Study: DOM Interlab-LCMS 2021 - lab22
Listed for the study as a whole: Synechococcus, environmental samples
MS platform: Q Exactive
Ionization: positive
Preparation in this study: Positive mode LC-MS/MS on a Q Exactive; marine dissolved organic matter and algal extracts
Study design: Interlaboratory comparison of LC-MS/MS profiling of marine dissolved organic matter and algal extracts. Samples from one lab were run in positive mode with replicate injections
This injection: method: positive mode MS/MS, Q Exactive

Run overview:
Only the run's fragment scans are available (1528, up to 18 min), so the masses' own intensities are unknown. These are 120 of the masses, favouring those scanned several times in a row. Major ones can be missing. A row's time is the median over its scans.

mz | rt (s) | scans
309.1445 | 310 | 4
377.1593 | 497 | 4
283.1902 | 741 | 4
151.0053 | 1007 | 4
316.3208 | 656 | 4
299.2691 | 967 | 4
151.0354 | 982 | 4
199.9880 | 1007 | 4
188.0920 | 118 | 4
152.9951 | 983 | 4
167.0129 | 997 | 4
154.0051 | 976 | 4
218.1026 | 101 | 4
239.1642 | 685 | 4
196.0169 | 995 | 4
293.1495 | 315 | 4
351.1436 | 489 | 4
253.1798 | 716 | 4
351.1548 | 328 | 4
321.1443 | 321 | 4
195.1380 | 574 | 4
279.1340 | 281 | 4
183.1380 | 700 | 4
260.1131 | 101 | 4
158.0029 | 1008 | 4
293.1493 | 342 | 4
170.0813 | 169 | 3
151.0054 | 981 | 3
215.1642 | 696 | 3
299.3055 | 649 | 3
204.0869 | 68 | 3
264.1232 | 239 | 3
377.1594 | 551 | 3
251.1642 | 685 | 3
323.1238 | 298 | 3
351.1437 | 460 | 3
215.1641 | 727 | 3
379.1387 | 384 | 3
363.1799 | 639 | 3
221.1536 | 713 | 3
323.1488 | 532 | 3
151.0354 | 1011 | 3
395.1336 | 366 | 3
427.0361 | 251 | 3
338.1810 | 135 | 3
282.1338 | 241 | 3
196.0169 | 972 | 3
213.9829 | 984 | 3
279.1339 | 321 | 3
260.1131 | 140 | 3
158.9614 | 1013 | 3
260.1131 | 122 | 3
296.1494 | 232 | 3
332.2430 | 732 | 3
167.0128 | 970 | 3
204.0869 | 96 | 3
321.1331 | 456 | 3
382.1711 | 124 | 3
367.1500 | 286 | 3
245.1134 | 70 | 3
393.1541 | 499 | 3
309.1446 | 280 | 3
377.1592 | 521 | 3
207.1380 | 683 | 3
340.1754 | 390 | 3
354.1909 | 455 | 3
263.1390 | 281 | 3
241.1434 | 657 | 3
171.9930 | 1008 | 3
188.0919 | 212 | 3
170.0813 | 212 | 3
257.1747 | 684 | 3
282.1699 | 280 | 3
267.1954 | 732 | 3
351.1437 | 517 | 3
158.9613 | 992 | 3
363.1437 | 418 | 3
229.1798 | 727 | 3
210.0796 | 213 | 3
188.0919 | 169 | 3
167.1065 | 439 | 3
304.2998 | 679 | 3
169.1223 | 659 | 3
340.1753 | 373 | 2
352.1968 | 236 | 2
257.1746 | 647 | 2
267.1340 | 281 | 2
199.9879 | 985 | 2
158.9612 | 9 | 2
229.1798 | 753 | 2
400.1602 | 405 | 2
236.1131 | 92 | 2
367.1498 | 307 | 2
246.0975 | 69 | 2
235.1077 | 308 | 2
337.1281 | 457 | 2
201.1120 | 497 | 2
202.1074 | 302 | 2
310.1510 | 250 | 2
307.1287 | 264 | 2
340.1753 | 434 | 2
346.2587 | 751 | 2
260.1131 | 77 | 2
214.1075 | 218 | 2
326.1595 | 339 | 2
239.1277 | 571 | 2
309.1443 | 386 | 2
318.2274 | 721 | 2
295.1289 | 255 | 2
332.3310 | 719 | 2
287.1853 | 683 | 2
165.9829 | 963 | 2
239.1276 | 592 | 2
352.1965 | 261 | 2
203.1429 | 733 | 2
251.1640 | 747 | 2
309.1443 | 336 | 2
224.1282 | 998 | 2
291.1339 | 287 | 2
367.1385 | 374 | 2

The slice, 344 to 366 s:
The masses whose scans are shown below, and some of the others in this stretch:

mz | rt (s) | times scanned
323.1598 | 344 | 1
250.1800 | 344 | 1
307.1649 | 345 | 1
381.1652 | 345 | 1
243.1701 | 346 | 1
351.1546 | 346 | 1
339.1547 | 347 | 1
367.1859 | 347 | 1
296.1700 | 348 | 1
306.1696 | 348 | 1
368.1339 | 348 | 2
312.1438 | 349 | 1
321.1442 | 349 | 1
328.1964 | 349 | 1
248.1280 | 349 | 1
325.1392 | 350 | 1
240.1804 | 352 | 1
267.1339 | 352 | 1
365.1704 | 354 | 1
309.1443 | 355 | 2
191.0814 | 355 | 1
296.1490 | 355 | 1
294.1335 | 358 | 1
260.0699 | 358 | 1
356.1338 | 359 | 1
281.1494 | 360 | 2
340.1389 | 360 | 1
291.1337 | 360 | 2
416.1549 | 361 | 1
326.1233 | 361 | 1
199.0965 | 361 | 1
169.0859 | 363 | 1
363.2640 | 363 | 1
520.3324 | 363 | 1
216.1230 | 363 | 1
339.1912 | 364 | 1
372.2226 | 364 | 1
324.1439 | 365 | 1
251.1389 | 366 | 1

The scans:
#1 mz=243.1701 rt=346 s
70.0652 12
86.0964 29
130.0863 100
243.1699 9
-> Ion C12H23N2O3+, likely [M+H]+ of C12H22N2O3; structure open. Likely class: Carboxylic acids and derivatives.
Assigned peaks:
- m/z 70.0652 C4H8N+
- m/z 86.0964 C5H12N+
- m/z 130.0863 C6H12NO2+
- m/z 243.1699 C12H23N2O3+ (precursor)

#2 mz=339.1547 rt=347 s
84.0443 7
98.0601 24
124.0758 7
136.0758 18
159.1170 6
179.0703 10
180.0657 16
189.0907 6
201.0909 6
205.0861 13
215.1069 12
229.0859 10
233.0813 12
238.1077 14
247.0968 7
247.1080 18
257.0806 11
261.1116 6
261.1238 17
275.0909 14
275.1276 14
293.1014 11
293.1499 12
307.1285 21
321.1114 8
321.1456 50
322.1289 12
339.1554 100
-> Ion C16H23N2O6+, likely [M+H]+ of C16H22N2O6; structure open. Likely class: Carboxylic acids and derivatives.
Assigned peaks:
- m/z 84.0443 C4H6NO+
- m/z 98.0601 C5H8NO+
- m/z 124.0758 C7H10NO+
- m/z 136.0758 C8H10NO+
- m/z 159.1170 C12H15+
- m/z 179.0703 C10H11O3+
- m/z 180.0657 C9H10NO3+
- m/z 189.0907 C12H13O2+
- m/z 201.0909 C13H13O2+
- m/z 205.0861 C12H13O3+
- m/z 215.1069 C14H15O2+
- m/z 229.0859 C14H13O3+
- m/z 233.0813 C13H13O4+
- m/z 238.1077 C12H16NO4+
- m/z 247.0968 C14H15O4+
- m/z 247.1080 C13H15N2O3+
- m/z 257.0806 C15H13O4+
- m/z 261.1116 C15H17O4+
- m/z 261.1238 C14H17N2O3+
- m/z 275.0909 C15H15O5+
- m/z 293.1014 C15H17O6+
- m/z 293.1499 C15H21N2O4+
- m/z 307.1285 C15H19N2O5+
- m/z 321.1456 C16H21N2O5+
- m/z 322.1289 C16H20NO6+
- m/z 339.1554 C16H23N2O6+ (precursor)

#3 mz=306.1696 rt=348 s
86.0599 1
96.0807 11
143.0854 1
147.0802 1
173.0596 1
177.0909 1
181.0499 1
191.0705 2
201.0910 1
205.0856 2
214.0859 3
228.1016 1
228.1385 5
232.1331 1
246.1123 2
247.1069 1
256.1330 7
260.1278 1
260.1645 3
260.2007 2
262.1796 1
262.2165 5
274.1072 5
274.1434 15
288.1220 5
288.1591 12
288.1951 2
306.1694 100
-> Ion C17H24NO4+, likely [M+H]+ of C17H23NO4; structure open.
Assigned peaks:
- m/z 86.0599 C4H8NO+
- m/z 96.0807 C6H10N+
- m/z 143.0854 C11H11+
- m/z 147.0802 C10H11O+
- m/z 173.0596 C11H9O2+
- m/z 177.0909 C11H13O2+
- m/z 181.0499 C9H9O4+
- m/z 191.0705 C11H11O3+
- m/z 201.0910 C13H13O2+
- m/z 205.0856 C12H13O3+
- m/z 228.1016 C14H14NO2+
- m/z 228.1385 C15H18NO+
- m/z 232.1331 C14H18NO2+
- m/z 246.1123 C14H16NO3+
- m/z 256.1330 C16H18NO2+
- m/z 260.1278 C15H18NO3+
- m/z 260.1645 C16H22NO2+
- m/z 262.1796 C16H24NO2+
- m/z 274.1434 C16H20NO3+
- m/z 288.1591 C17H22NO3+
- m/z 306.1694 C17H24NO4+ (precursor)
Possible structures for C17H23NO4 [M+H]+ (probability):
- COC1CC=C2CCN3CCCC4(O)COC(=O)C=C4C23C1: 21%
- COC1CC=C2CCN3CCCC4(CO)OC(=O)C=C4C23C1: 6%
- CCC1=CC2CC3(OC(=O)C=C13)C1CCC(C(OC)OC)N21: 4%
- COC(=O)CCC1CC2=CC(=O)OC23CC1N1CCCCC13 (in silico): 3%
- something else: 66%

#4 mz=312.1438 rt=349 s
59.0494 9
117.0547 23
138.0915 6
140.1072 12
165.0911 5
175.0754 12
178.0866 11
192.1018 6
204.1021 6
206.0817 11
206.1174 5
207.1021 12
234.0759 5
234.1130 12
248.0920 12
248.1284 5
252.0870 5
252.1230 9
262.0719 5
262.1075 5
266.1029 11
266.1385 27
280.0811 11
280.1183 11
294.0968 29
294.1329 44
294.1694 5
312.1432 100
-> Ion C15H22NO6+, likely [M+H]+ of C15H21NO6; structure open.
Assigned peaks:
- m/z 59.0494 C3H7O+
- m/z 117.0547 C5H9O3+
- m/z 138.0915 C8H12NO+
- m/z 140.1072 C8H14NO+
- m/z 165.0911 C10H13O2+
- m/z 175.0754 C11H11O2+
- m/z 178.0866 C10H12NO2+
- m/z 192.1018 C11H14NO2+
- m/z 204.1021 C12H14NO2+
- m/z 206.0817 C11H12NO3+
- m/z 206.1174 C12H16NO2+
- m/z 207.1021 C12H15O3+
- m/z 234.0759 C12H12NO4+
- m/z 234.1130 C13H16NO3+
- m/z 248.0920 C13H14NO4+
- m/z 248.1284 C14H18NO3+
- m/z 252.0870 C12H14NO5+
- m/z 252.1230 C13H18NO4+
- m/z 262.1075 C14H16NO4+
- m/z 266.1029 C13H16NO5+
- m/z 266.1385 C14H20NO4+
- m/z 280.1183 C14H18NO5+
- m/z 294.1329 C15H20NO5+
- m/z 312.1432 C15H22NO6+ (precursor)
Possible structures for C15H21NO6 [M+H]+ (probability):
- Domoic acid, CC(=CC=CC(C)C(=O)O)C1CNC(C(=O)O)C1CC(=O)O: 24%
- something else: 76%

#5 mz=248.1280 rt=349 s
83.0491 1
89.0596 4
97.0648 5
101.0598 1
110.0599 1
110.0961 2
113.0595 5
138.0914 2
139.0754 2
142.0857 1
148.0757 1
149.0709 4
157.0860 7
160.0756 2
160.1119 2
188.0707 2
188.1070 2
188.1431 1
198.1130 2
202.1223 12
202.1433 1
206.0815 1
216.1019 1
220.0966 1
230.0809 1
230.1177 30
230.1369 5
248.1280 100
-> Ion formula C14H18NO3+; adduct and structure open.
Assigned peaks:
- m/z 83.0491 C5H7O+
- m/z 97.0648 C6H9O+
- m/z 101.0598 C5H9O2+
- m/z 110.0599 C6H8NO+
- m/z 110.0961 C7H12N+
- m/z 113.0595 C6H9O2+
- m/z 138.0914 C8H12NO+
- m/z 139.0754 C8H11O2+
- m/z 142.0857 C7H12NO2+
- m/z 148.0757 C9H10NO+
- m/z 157.0860 C8H13O3+
- m/z 160.0756 C10H10NO+
- m/z 160.1119 C11H14N+
- m/z 188.0707 C11H10NO2+
- m/z 188.1070 C12H14NO+
- m/z 198.1130 C10H16NO3+
- m/z 202.1223 C13H16NO+
- m/z 206.0815 C11H12NO3+
- m/z 216.1019 C13H14NO2+
- m/z 220.0966 C12H14NO3+
- m/z 230.1177 C14H16NO2+
- m/z 248.1280 C14H18NO3+ (precursor)

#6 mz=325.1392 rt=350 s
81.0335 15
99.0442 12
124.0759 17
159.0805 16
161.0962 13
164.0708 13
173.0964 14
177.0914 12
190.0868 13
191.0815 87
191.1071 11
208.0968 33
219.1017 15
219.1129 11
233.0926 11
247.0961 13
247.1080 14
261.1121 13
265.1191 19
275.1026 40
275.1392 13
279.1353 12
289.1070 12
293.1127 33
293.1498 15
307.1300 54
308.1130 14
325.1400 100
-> Ion formula C15H21N2O6+; adduct and structure open.
Assigned peaks:
- m/z 81.0335 C5H5O+
- m/z 99.0442 C5H7O2+
- m/z 124.0759 C7H10NO+
- m/z 159.0805 C11H11O+
- m/z 161.0962 C11H13O+
- m/z 164.0708 C9H10NO2+
- m/z 173.0964 C12H13O+
- m/z 177.0914 C11H13O2+
- m/z 190.0868 C11H12NO2+
- m/z 191.0815 C10H11N2O2+
- m/z 191.1071 C12H15O2+
- m/z 208.0968 C11H14NO3+
- m/z 219.1017 C13H15O3+
- m/z 219.1129 C12H15N2O2+
- m/z 233.0926 C12H13N2O3+
- m/z 247.0961 C14H15O4+
- m/z 247.1080 C13H15N2O3+
- m/z 265.1191 C13H17N2O4+
- m/z 275.1026 C14H15N2O4+
- m/z 293.1127 C14H17N2O5+
- m/z 308.1130 C15H18NO6+
- m/z 325.1400 C15H21N2O6+ (precursor)

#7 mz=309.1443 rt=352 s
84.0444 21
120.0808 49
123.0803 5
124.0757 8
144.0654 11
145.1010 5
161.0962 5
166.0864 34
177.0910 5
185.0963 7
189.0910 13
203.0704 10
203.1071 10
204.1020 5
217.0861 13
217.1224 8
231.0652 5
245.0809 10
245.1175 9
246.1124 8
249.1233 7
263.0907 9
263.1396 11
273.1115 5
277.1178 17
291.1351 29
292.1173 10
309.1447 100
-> Ion C15H21N2O5+, likely [M+H]+ of C15H20N2O5; structure open. Likely class: Carboxylic acids and derivatives.
Assigned peaks:
- m/z 84.0444 C4H6NO+
- m/z 120.0808 C8H10N+
- m/z 123.0803 C8H11O+
- m/z 124.0757 C7H10NO+
- m/z 144.0654 C6H10NO3+
- m/z 145.1010 C11H13+
- m/z 161.0962 C11H13O+
- m/z 166.0864 C9H12NO2+
- m/z 177.0910 C11H13O2+
- m/z 185.0963 C13H13O+
- m/z 189.0910 C12H13O2+
- m/z 203.0704 C12H11O3+
- m/z 203.1071 C13H15O2+
- m/z 204.1020 C12H14NO2+
- m/z 217.0861 C13H13O3+
- m/z 217.1224 C14H17O2+
- m/z 231.0652 C13H11O4+
- m/z 245.0809 C14H13O4+
- m/z 246.1124 C14H16NO3+
- m/z 249.1233 C13H17N2O3+
- m/z 263.0907 C14H15O5+
- m/z 263.1396 C14H19N2O3+
- m/z 277.1178 C14H17N2O4+
- m/z 292.1173 C15H18NO5+
- m/z 309.1447 C15H21N2O5+ (precursor)

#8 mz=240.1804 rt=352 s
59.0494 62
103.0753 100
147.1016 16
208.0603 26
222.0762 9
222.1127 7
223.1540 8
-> Tetraglyme, COCCOCCOCCOCCOC; C10H22O5, [M+NH4]+. No standard was run. Likely class: Organooxygen compounds.
Assigned peaks:
- m/z 59.0494 C3H7O+
- m/z 103.0753 C5H11O2+ (piece *CCOCCOC)
- m/z 147.1016 C7H15O3+ (piece *CCOCCOCCOC)
- m/z 223.1540 C10H23O5+
Possible structures for C10H22O5 [M+NH4]+ (probability):
- Tetraglyme, COCCOCCOCCOCCOC: 91%
- something else: 9%

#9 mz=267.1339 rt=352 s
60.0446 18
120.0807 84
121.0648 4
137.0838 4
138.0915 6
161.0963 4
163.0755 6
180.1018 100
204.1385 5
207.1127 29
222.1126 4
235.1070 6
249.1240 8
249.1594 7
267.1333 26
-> Ion C13H19N2O4+, likely [M+H]+ of C13H18N2O4; structure open. Likely class: Carboxylic acids and derivatives.
Assigned peaks:
- m/z 60.0446 C2H6NO+
- m/z 120.0807 C8H10N+
- m/z 121.0648 C8H9O+
- m/z 138.0915 C8H12NO+
- m/z 161.0963 C11H13O+
- m/z 163.0755 C10H11O2+
- m/z 180.1018 C10H14NO2+
- m/z 207.1127 C11H15N2O2+
- m/z 222.1126 C12H16NO3+
- m/z 235.1070 C12H15N2O3+
- m/z 249.1240 C13H17N2O3+
- m/z 267.1333 C13H19N2O4+ (precursor)
Possible structures for C13H18N2O4 [M+H]+ (probability):
- COC(=O)C(Cc1ccccc1)NC(=O)C(N)CO (in silico): 19%
- COC(=O)C(Cc1ccccc1)NC(=O)C(O)CN: 4%
- something else: 77%

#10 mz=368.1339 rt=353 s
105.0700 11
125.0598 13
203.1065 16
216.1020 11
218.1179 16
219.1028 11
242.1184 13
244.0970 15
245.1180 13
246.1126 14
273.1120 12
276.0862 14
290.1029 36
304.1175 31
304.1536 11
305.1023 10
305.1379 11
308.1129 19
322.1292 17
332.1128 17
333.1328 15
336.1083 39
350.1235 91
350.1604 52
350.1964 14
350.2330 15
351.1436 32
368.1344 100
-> Ion C17H22NO8+, likely [M+H]+ of C17H21NO8; structure open.
Assigned peaks:
- m/z 105.0700 C8H9+
- m/z 125.0598 C7H9O2+
- m/z 203.1065 C13H15O2+
- m/z 216.1020 C13H14NO2+
- m/z 218.1179 C13H16NO2+
- m/z 242.1184 C15H16NO2+
- m/z 244.0970 C14H14NO3+
- m/z 245.1180 C15H17O3+
- m/z 246.1126 C14H16NO3+
- m/z 273.1120 C16H17O4+
- m/z 276.0862 C14H14NO5+
- m/z 290.1029 C15H16NO5+
- m/z 304.1175 C16H18NO5+
- m/z 305.1023 C16H17O6+
- m/z 308.1129 C15H18NO6+
- m/z 322.1292 C16H20NO6+
- m/z 332.1128 C17H18NO6+
- m/z 336.1083 C16H18NO7+
- m/z 350.1235 C17H20NO7+
- m/z 368.1344 C17H22NO8+ (precursor)

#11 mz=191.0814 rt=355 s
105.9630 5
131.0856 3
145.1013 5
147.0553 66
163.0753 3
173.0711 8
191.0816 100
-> Ion C10H11N2O2+, likely [M+H]+ of C10H10N2O2; structure open.
Assigned peaks:
- m/z 147.0553 C8H7N2O+
- m/z 173.0711 C10H9N2O+
- m/z 191.0816 C10H11N2O2+ (precursor)
Possible structures for C10H10N2O2 [M+H]+ (probability):
- 3-(2-Hydroxyethyl)quinazolin-4(3H)-one, O=c1c2ccccc2ncn1CCO: 10%
- 2-[(1S)-1-hydroxyethyl]-1H-quinazolin-4-one, CC(O)c1nc(O)c2ccccc2n1: 5%
- something else: 85%

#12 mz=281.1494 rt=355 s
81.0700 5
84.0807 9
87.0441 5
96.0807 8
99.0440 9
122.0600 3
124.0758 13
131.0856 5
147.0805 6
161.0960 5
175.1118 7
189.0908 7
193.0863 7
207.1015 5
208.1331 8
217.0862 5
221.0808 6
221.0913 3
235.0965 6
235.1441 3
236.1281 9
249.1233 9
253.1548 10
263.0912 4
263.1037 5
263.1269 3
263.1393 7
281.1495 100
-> Ion formula C14H21N2O4+; adduct and structure open.
Assigned peaks:
- m/z 81.0700 C6H9+
- m/z 84.0807 C5H10N+
- m/z 87.0441 C4H7O2+
- m/z 96.0807 C6H10N+
- m/z 99.0440 C5H7O2+
- m/z 122.0600 C7H8NO+
- m/z 124.0758 C7H10NO+
- m/z 131.0856 C10H11+
- m/z 147.0805 C10H11O+
- m/z 161.0960 C11H13O+
- m/z 175.1118 C12H15O+
- m/z 189.0908 C12H13O2+
- m/z 193.0863 C11H13O3+
- m/z 207.1015 C12H15O3+
- m/z 208.1331 C12H18NO2+
- m/z 217.0862 C13H13O3+
- m/z 221.0808 C12H13O4+
- m/z 221.0913 C11H13N2O3+
- m/z 235.0965 C13H15O4+
- m/z 235.1441 C13H19N2O2+
- m/z 236.1281 C13H18NO3+
- m/z 249.1233 C13H17N2O3+
- m/z 253.1548 C13H21N2O3+
- m/z 263.1393 C14H19N2O3+
- m/z 281.1495 C14H21N2O4+ (precursor)

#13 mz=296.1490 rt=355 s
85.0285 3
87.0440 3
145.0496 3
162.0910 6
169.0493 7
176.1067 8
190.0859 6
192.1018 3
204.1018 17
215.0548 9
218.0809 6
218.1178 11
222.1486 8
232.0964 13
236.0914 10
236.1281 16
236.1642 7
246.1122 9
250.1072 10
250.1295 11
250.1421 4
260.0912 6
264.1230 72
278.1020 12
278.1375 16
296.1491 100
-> Ion C15H22NO5+, likely [M+H]+ of C15H21NO5; structure open.
Assigned peaks:
- m/z 85.0285 C4H5O2+
- m/z 87.0440 C4H7O2+
- m/z 145.0496 C6H9O4+
- m/z 162.0910 C10H12NO+
- m/z 169.0493 C8H9O4+
- m/z 176.1067 C11H14NO+
- m/z 190.0859 C11H12NO2+
- m/z 192.1018 C11H14NO2+
- m/z 204.1018 C12H14NO2+
- m/z 218.0809 C12H12NO3+
- m/z 218.1178 C13H16NO2+
- m/z 222.1486 C13H20NO2+
- m/z 232.0964 C13H14NO3+
- m/z 236.0914 C12H14NO4+
- m/z 236.1281 C13H18NO3+
- m/z 246.1122 C14H16NO3+
- m/z 250.1072 C13H16NO4+
- m/z 264.1230 C14H18NO4+
- m/z 296.1491 C15H22NO5+ (precursor)

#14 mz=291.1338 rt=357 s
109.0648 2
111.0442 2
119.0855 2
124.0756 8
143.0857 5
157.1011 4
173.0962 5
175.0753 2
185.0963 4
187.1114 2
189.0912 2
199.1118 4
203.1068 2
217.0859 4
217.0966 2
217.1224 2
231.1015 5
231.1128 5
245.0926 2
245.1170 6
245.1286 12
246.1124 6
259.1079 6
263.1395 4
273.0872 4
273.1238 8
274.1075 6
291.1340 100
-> Ion formula C15H19N2O4+; adduct and structure open.
Assigned peaks:
- m/z 109.0648 C7H9O+
- m/z 111.0442 C6H7O2+
- m/z 119.0855 C9H11+
- m/z 124.0756 C7H10NO+
- m/z 143.0857 C11H11+
- m/z 157.1011 C12H13+
- m/z 173.0962 C12H13O+
- m/z 175.0753 C11H11O2+
- m/z 185.0963 C13H13O+
- m/z 187.1114 C13H15O+
- m/z 189.0912 C12H13O2+
- m/z 199.1118 C14H15O+
- m/z 203.1068 C13H15O2+
- m/z 217.0859 C13H13O3+
- m/z 217.0966 C12H13N2O2+
- m/z 217.1224 C14H17O2+
- m/z 231.1015 C14H15O3+
- m/z 231.1128 C13H15N2O2+
- m/z 245.0926 C13H13N2O3+
- m/z 245.1286 C14H17N2O2+
- m/z 246.1124 C14H16NO3+
- m/z 259.1079 C14H15N2O3+
- m/z 263.1395 C14H19N2O3+
- m/z 273.1238 C15H17N2O3+
- m/z 274.1075 C15H16NO4+
- m/z 291.1340 C15H19N2O4+ (precursor)

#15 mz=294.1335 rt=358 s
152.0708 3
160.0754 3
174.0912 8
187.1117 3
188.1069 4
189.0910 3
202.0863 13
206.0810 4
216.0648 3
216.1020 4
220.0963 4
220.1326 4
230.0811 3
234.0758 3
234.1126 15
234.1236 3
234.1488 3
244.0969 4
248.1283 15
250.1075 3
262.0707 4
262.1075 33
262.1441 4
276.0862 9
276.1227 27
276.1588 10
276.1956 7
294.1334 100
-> Ion formula C15H20NO5+; adduct and structure open.
Assigned peaks:
- m/z 152.0708 C8H10NO2+
- m/z 160.0754 C10H10NO+
- m/z 174.0912 C11H12NO+
- m/z 187.1117 C13H15O+
- m/z 188.1069 C12H14NO+
- m/z 189.0910 C12H13O2+
- m/z 202.0863 C12H12NO2+
- m/z 206.0810 C11H12NO3+
- m/z 216.0648 C12H10NO3+
- m/z 216.1020 C13H14NO2+
- m/z 220.0963 C12H14NO3+
- m/z 220.1326 C13H18NO2+
- m/z 230.0811 C13H12NO3+
- m/z 234.0758 C12H12NO4+
- m/z 234.1126 C13H16NO3+
- m/z 244.0969 C14H14NO3+
- m/z 248.1283 C14H18NO3+
- m/z 250.1075 C13H16NO4+
- m/z 262.1075 C14H16NO4+
- m/z 276.1227 C15H18NO4+
- m/z 294.1334 C15H20NO5+ (precursor)

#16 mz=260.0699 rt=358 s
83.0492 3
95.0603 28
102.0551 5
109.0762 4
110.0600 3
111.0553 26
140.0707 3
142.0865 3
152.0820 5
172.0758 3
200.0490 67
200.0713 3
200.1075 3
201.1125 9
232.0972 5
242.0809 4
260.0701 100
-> Ion C9H14N3O4S+, likely [M+H]+ of C9H13N3O4S; structure open. Likely class: Carboxylic acids and derivatives.
Assigned peaks:
- m/z 83.0492 C5H7O+
- m/z 95.0603 C5H7N2+
- m/z 102.0551 C4H8NO2+
- m/z 109.0762 C6H9N2+
- m/z 110.0600 C6H8NO+
- m/z 111.0553 C5H7N2O+
- m/z 140.0707 C7H10NO2+
- m/z 142.0865 C7H12NO2+
- m/z 152.0820 C7H10N3O+
- m/z 200.0490 C7H10N3O2S+
- m/z 260.0701 C9H14N3O4S+ (precursor)

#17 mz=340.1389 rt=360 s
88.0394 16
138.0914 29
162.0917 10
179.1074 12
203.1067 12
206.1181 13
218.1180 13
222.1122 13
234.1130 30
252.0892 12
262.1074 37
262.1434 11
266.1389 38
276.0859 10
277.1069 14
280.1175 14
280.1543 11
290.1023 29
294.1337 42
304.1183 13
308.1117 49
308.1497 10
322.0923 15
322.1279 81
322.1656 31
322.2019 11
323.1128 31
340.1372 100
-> Ion C16H22NO7+, likely [M+H]+ of C16H21NO7; structure open.
Assigned peaks:
- m/z 88.0394 C3H6NO2+
- m/z 138.0914 C8H12NO+
- m/z 162.0917 C10H12NO+
- m/z 179.1074 C11H15O2+
- m/z 203.1067 C13H15O2+
- m/z 206.1181 C12H16NO2+
- m/z 218.1180 C13H16NO2+
- m/z 222.1122 C12H16NO3+
- m/z 234.1130 C13H16NO3+
- m/z 262.1074 C14H16NO4+
- m/z 262.1434 C15H20NO3+
- m/z 266.1389 C14H20NO4+
- m/z 276.0859 C14H14NO5+
- m/z 277.1069 C15H17O5+
- m/z 280.1175 C14H18NO5+
- m/z 290.1023 C15H16NO5+
- m/z 294.1337 C15H20NO5+
- m/z 304.1183 C16H18NO5+
- m/z 322.1279 C16H20NO6+
- m/z 323.1128 C16H19O7+
- m/z 340.1372 C16H22NO7+ (precursor)

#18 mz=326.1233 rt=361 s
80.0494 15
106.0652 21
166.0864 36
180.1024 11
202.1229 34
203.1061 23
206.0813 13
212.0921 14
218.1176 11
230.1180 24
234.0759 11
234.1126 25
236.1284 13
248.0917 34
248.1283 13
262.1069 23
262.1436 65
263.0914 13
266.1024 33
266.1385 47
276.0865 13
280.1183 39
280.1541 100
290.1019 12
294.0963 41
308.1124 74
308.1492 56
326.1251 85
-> Ion formula C15H20NO7+; adduct and structure open.
Assigned peaks:
- m/z 80.0494 C5H6N+
- m/z 106.0652 C7H8N+
- m/z 166.0864 C9H12NO2+
- m/z 180.1024 C10H14NO2+
- m/z 202.1229 C13H16NO+
- m/z 203.1061 C13H15O2+
- m/z 206.0813 C11H12NO3+
- m/z 212.0921 C10H14NO4+
- m/z 218.1176 C13H16NO2+
- m/z 230.1180 C14H16NO2+
- m/z 234.0759 C12H12NO4+
- m/z 234.1126 C13H16NO3+
- m/z 236.1284 C13H18NO3+
- m/z 248.0917 C13H14NO4+
- m/z 248.1283 C14H18NO3+
- m/z 262.1069 C14H16NO4+
- m/z 263.0914 C14H15O5+
- m/z 266.1024 C13H16NO5+
- m/z 276.0865 C14H14NO5+
- m/z 280.1183 C14H18NO5+
- m/z 290.1019 C15H16NO5+
- m/z 294.0963 C14H16NO6+
- m/z 308.1124 C15H18NO6+
- m/z 326.1251 C15H20NO7+ (precursor)

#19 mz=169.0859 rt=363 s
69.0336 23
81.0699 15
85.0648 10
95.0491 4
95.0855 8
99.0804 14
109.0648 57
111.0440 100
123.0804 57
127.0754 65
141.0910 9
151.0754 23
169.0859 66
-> Ion formula C9H13O3+; adduct and structure open.
Assigned peaks:
- m/z 69.0336 C4H5O+
- m/z 81.0699 C6H9+
- m/z 85.0648 C5H9O+
- m/z 95.0491 C6H7O+
- m/z 95.0855 C7H11+
- m/z 99.0804 C6H11O+
- m/z 109.0648 C7H9O+
- m/z 111.0440 C6H7O2+
- m/z 123.0804 C8H11O+
- m/z 127.0754 C7H11O2+
- m/z 141.0910 C8H13O2+
- m/z 151.0754 C9H11O2+
- m/z 169.0859 C9H13O3+ (precursor)
Possible structures for C9H12O3 [M+H]+ (probability):
- 3-methyl-2-(3-oxobutyl)-2H-furan-5-one, CC(=O)CCC1OC(=O)C=C1C: 18%
- Epoxyoxophorone, CC1(C)CC(=O)C2OC2(C)C1=O: 4%
- 2-(3-oxobutyl)cyclopentane-1,3-dione, CC(=O)CCC1C(=O)CCC1=O: 3%
- CC(=O)CCC1=C(C)COC1=O (in silico): 3%
- something else: 72%

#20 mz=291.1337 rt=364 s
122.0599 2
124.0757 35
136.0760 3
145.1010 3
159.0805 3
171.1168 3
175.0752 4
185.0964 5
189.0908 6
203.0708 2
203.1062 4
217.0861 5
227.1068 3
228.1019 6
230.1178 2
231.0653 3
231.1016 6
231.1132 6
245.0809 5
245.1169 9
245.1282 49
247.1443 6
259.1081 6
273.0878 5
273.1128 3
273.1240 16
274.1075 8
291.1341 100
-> Ion formula C15H19N2O4+; adduct and structure open.
Assigned peaks:
- m/z 122.0599 C7H8NO+
- m/z 124.0757 C7H10NO+
- m/z 136.0760 C8H10NO+
- m/z 145.1010 C11H13+
- m/z 159.0805 C11H11O+
- m/z 171.1168 C13H15+
- m/z 175.0752 C11H11O2+
- m/z 185.0964 C13H13O+
- m/z 189.0908 C12H13O2+
- m/z 203.0708 C12H11O3+
- m/z 203.1062 C13H15O2+
- m/z 217.0861 C13H13O3+
- m/z 228.1019 C14H14NO2+
- m/z 230.1178 C14H16NO2+
- m/z 231.0653 C13H11O4+
- m/z 231.1016 C14H15O3+
- m/z 231.1132 C13H15N2O2+
- m/z 245.0809 C14H13O4+
- m/z 245.1282 C14H17N2O2+
- m/z 247.1443 C14H19N2O2+
- m/z 259.1081 C14H15N2O3+
- m/z 273.1240 C15H17N2O3+
- m/z 274.1075 C15H16NO4+
- m/z 291.1341 C15H19N2O4+ (precursor)

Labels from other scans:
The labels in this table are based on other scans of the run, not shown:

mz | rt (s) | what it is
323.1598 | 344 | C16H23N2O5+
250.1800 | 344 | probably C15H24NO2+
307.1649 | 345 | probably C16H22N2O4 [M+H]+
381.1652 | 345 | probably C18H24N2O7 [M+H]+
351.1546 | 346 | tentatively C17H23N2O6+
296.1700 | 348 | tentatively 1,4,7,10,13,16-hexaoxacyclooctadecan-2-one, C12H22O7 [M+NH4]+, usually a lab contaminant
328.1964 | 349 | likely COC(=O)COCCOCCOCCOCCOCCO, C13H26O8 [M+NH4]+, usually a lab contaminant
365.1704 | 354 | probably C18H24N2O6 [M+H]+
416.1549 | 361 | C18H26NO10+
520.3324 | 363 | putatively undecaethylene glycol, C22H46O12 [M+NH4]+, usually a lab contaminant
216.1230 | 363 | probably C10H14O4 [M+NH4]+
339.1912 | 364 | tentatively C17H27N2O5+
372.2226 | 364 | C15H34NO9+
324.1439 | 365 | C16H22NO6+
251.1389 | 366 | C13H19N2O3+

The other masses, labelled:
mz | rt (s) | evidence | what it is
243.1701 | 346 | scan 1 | probably C12H22N2O3 [M+H]+
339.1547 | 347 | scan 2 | probably C16H22N2O6 [M+H]+
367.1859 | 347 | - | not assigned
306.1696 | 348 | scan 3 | probably C17H23NO4 [M+H]+
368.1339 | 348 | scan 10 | probably C17H21NO8 [M+H]+
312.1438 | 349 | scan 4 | probably C15H21NO6 [M+H]+
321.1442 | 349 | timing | probably [M+H-H2O]+ of the molecule that gives 339.1547 (C16H22N2O6)
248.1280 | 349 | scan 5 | C14H18NO3+
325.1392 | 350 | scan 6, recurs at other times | C15H21N2O6+ (perhaps background, or a peak's tail)
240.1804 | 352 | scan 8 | Tetraglyme, C10H22O5 [M+NH4]+, usually a lab contaminant
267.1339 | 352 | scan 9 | probably C13H18N2O4 [M+H]+
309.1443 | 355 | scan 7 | probably C15H20N2O5 [M+H]+
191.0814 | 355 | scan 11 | probably C10H10N2O2 [M+H]+
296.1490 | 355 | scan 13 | probably C15H21NO5 [M+H]+
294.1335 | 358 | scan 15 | C15H20NO5+
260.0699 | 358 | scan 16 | probably C9H13N3O4S [M+H]+
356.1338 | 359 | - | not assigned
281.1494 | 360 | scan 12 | C14H21N2O4+
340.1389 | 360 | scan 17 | probably C16H21NO7 [M+H]+
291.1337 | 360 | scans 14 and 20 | C15H19N2O4+
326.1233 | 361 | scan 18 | C15H20NO7+
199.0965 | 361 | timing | probably [M+H]+ of the molecule that gives 216.1230 (C10H14O4)
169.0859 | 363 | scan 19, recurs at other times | C9H13O3+ (perhaps background, or a peak's tail)
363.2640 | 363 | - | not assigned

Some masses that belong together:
- At 347 s, 2 masses probably come from one molecule, C16H22N2O6: 339.1547 [M+H]+ and 321.1442 [M+H-H2O]+.
- At 363 s, 2 masses probably come from one molecule, C10H14O4: 216.1230 [M+NH4]+ and 199.0965 [M+H]+.